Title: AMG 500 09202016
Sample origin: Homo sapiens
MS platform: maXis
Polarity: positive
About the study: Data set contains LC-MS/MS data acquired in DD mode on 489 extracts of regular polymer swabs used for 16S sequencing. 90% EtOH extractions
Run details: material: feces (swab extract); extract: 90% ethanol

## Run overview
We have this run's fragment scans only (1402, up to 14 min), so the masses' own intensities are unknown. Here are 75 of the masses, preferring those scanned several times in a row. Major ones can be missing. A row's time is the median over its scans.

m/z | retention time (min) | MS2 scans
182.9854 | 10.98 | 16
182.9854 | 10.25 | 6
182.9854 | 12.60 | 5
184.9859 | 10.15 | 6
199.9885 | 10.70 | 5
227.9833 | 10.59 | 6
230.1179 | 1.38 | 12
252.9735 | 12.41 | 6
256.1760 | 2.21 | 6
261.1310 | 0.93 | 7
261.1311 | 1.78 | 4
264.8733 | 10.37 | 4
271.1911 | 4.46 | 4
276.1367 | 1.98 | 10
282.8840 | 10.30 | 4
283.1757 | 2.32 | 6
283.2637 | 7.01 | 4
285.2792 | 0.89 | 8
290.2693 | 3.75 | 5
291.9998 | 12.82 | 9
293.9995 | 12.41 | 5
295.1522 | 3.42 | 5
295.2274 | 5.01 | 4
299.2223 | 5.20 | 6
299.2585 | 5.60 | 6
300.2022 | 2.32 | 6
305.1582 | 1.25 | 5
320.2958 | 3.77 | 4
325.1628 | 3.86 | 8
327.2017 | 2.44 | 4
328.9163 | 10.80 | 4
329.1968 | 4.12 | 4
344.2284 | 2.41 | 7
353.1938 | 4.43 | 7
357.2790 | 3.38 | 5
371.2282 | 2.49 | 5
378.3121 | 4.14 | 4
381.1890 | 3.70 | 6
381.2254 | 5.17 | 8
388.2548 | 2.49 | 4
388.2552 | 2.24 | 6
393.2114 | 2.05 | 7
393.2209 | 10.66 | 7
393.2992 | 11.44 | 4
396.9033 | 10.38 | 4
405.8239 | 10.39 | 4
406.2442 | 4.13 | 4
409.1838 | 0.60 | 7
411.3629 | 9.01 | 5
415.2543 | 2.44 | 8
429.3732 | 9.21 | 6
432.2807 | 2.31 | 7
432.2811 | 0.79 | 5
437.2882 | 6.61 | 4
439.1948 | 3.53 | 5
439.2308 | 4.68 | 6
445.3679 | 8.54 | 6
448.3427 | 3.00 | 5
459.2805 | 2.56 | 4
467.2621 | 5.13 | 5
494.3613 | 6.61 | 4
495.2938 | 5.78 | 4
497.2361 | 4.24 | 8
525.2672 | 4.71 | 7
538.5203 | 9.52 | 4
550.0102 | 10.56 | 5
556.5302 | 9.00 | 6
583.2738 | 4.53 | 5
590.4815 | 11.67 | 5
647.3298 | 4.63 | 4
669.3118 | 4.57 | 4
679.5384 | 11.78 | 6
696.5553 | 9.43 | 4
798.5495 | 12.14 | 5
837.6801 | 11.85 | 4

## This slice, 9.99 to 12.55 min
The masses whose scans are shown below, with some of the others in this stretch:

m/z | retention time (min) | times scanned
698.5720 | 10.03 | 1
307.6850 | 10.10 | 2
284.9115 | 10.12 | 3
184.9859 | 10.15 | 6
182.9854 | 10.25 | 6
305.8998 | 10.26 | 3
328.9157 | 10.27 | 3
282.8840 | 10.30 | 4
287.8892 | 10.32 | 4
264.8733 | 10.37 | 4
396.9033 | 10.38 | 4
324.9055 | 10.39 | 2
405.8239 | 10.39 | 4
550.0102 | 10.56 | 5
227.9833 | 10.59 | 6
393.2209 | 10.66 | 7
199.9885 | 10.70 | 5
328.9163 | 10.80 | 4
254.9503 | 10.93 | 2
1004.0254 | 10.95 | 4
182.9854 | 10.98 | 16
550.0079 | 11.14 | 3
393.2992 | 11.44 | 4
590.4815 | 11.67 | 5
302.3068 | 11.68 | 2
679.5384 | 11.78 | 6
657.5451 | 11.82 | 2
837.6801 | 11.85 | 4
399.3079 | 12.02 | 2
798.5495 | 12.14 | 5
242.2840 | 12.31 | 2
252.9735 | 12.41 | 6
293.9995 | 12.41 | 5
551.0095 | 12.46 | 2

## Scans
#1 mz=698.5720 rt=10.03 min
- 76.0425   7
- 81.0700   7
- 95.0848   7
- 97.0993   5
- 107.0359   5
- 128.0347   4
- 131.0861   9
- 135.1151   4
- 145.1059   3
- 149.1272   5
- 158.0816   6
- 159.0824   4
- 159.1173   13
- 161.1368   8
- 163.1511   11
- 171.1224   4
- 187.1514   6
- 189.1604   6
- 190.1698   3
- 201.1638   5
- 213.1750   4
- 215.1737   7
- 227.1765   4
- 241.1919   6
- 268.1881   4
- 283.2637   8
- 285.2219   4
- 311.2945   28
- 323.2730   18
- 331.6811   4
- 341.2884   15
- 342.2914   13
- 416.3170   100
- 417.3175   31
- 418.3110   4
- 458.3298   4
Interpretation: Likely formula C44H75NO5 ([M+H]+, ion C44H76NO5+).
Assigned peaks: 416.3170 C26H42NO3+; 342.2914 C24H38O+•; 323.2730 C24H35+; 311.2945 C20H39O2+; 285.2219 C20H29O+; 283.2637 C18H35O2+; 201.1638 C15H21+; 159.1173 C12H15+; 158.0816 C7H12NO3+; 131.0861 C10H11+; 128.0347 C5H6NO3+; 95.0848 C7H11+; 81.0700 C6H9+
Ranked candidates for C44H75NO5 [M+H]+: CCCCCCCCC=CCCCCCCCC(=O)OC1CCC2(C)C(CCC3C2CCC2(C)C(C(C)CCC(=O)NCC(=O)O)CCC32)C1, p=42%; something else, p=58%

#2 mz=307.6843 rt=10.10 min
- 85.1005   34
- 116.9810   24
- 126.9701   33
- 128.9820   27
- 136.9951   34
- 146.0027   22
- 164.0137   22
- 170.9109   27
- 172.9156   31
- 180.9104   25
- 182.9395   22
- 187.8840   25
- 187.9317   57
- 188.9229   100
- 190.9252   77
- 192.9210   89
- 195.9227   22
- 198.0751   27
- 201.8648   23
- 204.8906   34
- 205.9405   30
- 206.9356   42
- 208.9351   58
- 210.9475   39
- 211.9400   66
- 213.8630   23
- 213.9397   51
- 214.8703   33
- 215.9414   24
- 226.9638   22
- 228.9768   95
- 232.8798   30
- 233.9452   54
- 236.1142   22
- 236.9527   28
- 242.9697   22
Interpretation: Reads as inorganic or metal-containing ion.

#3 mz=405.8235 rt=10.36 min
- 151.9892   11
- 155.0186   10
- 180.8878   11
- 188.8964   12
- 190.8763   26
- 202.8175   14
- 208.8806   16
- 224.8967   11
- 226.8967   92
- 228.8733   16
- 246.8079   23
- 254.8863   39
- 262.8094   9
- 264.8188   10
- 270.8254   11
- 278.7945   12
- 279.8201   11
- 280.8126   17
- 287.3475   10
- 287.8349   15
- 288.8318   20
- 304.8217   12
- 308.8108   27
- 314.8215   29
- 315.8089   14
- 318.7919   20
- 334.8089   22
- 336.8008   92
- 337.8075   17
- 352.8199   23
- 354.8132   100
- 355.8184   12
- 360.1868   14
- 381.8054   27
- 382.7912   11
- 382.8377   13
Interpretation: Reads as inorganic or metal-containing ion.

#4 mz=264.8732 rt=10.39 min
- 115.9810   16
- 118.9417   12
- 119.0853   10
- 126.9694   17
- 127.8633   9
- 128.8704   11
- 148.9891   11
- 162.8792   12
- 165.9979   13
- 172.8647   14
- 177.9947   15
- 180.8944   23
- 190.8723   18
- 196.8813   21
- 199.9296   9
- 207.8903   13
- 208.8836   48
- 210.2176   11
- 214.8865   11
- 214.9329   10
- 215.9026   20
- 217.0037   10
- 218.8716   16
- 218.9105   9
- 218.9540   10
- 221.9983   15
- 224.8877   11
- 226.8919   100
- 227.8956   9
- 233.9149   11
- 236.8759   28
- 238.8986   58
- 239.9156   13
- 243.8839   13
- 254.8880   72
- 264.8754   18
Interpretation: Reads as inorganic or metal-containing ion.

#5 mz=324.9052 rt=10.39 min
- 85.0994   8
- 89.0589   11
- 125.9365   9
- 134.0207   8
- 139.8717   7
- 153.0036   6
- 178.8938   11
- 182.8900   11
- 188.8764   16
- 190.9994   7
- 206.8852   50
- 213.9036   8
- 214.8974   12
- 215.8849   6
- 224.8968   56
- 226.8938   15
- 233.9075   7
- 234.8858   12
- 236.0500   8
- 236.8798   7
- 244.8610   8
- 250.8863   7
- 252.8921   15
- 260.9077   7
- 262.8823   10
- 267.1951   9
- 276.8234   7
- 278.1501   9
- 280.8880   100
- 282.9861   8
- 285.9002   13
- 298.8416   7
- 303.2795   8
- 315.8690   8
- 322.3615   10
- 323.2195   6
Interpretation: Reads as inorganic or metal-containing ion.

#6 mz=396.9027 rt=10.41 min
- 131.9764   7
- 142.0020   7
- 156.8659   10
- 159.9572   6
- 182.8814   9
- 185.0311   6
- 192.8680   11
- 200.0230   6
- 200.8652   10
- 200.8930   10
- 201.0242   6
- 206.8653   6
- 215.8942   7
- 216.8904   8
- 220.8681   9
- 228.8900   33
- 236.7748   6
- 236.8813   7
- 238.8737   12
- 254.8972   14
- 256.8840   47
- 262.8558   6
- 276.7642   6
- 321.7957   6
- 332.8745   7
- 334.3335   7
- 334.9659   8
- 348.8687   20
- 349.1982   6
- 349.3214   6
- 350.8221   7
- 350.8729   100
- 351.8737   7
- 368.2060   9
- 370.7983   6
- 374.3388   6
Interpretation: Reads as inorganic or metal-containing ion.

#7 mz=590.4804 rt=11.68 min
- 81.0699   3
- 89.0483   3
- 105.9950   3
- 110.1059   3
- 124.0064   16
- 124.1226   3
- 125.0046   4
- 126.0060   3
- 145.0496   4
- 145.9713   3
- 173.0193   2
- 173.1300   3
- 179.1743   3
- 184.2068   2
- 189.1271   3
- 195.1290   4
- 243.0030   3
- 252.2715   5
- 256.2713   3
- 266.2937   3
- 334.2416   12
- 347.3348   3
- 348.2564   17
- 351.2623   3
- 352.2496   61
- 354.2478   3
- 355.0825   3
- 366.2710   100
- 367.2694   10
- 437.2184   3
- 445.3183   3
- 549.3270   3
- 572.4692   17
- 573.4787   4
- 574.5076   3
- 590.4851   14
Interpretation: The ion is C33H68NO5S+. This scan alone may not settle the call.

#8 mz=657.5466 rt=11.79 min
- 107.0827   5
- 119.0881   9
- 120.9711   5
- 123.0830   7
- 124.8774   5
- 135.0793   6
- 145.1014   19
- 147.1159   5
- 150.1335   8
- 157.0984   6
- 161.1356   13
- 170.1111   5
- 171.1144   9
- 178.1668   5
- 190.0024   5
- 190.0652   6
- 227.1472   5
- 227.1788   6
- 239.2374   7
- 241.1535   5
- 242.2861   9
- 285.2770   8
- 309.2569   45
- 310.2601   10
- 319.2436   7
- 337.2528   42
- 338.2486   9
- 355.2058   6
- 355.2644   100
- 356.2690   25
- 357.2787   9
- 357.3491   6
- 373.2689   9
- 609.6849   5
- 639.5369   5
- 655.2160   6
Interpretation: The ion is C42H73O5+.
Assigned peaks: 639.5369 C42H71O4+ (H2O lost); 357.2787 C24H37O2+; 355.2644 C24H35O2+; 337.2528 C24H33O+; 309.2569 C23H33+; 239.2374 C16H31O+; 227.1788 C17H23+; 147.1159 C11H15+; 145.1014 C11H13+

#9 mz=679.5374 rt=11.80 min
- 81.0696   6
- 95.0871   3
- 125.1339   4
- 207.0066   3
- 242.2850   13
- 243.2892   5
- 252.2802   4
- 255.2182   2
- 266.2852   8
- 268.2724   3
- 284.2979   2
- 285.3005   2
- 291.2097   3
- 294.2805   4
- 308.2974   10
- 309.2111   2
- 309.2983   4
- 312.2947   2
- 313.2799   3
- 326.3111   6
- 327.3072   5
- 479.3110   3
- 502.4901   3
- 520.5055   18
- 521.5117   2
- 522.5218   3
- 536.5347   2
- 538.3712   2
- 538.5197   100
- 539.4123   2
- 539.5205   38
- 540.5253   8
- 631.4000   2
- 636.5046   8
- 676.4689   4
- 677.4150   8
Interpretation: Tentatively the lipid PE-Cer 34:0;O3 (C36H75N2O7P, [M+H]+).
Assigned peaks: 538.5197 C34H68NO3+; 266.2852 C18H36N+; 242.2850 C16H36N+; 81.0696 C6H9+

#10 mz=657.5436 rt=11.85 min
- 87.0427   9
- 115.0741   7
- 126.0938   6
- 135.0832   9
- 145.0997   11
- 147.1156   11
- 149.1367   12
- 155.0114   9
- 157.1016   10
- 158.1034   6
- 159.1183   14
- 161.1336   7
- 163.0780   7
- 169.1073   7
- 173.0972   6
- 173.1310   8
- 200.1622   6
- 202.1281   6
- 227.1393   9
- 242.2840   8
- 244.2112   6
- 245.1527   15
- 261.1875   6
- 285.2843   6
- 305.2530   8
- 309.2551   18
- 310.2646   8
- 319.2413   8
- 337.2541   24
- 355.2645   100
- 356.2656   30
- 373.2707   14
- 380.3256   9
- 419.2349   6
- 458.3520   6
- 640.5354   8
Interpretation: Ion formula probably C42H73O5+. This scan alone may not settle the call.

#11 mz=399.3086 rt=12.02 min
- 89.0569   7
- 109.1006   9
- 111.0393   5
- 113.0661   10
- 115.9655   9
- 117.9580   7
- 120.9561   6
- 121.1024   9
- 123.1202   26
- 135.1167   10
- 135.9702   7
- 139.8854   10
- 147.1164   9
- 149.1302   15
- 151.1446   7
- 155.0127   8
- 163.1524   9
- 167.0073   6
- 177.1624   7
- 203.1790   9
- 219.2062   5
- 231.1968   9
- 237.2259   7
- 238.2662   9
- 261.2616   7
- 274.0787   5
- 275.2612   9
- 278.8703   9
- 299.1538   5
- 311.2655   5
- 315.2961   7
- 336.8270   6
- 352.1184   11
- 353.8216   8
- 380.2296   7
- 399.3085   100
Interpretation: Fragments with one fitting formula: 147.1164 C11H15+, 135.1167 C10H15+, 109.1006 C8H13+.

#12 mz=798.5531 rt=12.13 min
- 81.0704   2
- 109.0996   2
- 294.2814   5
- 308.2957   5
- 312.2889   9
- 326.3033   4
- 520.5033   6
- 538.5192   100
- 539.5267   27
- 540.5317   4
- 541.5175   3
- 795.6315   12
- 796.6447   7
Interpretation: Likely formula C40H80NO12P ([M+H]+, ion C40H81NO12P+). Class: Sphingolipids.
Assigned peaks: 538.5192 C34H68NO3+; 312.2889 C19H38NO2+; 308.2957 C20H38NO+

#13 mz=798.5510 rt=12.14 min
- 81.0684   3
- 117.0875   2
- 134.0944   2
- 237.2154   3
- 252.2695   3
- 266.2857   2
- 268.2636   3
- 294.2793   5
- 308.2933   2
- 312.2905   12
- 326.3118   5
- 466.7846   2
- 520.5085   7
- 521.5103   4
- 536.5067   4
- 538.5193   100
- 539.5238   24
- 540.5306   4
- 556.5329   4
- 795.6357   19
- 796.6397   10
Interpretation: Likely formula C40H80NO12P ([M+H]+, ion C40H81NO12P+). Class: Sphingolipids.
Assigned peaks: 538.5193 C34H68NO3+; 520.5085 C34H66NO2+; 312.2905 C19H38NO2+; 294.2793 C19H36NO+

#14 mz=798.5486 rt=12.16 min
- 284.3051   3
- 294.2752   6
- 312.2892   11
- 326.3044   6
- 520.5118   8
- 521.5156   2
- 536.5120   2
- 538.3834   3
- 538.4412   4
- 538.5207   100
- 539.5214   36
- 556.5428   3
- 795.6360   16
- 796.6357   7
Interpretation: Likely formula C40H80NO12P ([M+H]+, ion C40H81NO12P+). Class: Sphingolipids.
Assigned peaks: 538.5207 C34H68NO3+; 326.3044 C20H40NO2+; 312.2892 C19H38NO2+

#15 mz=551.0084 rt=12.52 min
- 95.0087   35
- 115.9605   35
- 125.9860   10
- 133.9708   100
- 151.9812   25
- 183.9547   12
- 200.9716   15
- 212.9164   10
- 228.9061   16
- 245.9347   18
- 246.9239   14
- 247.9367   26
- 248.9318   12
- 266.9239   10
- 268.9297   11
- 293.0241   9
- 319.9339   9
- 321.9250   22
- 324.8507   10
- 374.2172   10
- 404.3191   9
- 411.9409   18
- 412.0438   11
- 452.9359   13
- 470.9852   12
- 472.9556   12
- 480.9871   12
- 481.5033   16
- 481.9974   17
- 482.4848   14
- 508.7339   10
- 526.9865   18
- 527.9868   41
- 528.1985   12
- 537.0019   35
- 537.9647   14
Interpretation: Reads as inorganic or metal-containing ion.

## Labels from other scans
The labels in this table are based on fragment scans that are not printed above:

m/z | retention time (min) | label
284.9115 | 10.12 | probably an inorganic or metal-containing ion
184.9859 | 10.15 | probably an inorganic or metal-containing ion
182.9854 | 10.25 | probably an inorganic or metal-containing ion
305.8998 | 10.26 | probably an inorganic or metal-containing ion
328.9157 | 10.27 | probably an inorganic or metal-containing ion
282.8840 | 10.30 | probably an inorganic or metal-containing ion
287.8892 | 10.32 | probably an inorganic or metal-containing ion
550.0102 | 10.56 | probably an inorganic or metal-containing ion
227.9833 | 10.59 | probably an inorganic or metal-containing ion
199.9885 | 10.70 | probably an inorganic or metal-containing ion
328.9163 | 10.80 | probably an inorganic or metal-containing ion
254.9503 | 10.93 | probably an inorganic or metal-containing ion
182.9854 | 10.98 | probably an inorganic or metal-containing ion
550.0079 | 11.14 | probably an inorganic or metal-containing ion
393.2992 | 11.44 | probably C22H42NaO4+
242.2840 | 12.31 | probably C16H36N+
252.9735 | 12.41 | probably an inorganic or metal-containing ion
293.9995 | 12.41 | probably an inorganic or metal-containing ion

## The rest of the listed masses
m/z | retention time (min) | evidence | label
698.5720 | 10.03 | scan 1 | probably C44H75NO5 [M+H]+
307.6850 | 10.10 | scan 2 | probably an inorganic or metal-containing ion
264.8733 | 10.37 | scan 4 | probably an inorganic or metal-containing ion
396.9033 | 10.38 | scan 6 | probably an inorganic or metal-containing ion
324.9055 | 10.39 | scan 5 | probably an inorganic or metal-containing ion
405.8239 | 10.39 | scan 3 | probably an inorganic or metal-containing ion
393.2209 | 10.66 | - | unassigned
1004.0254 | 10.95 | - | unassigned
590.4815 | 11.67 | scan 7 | probably C33H68NO5S+
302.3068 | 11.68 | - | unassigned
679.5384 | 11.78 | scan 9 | tentatively PE-Cer 34:0;O3, C36H75N2O7P [M+H]+
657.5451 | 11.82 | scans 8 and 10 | C42H73O5+
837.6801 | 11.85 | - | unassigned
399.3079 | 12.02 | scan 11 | unassigned
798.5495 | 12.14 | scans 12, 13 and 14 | probably C40H80NO12P [M+H]+
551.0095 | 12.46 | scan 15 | probably an inorganic or metal-containing ion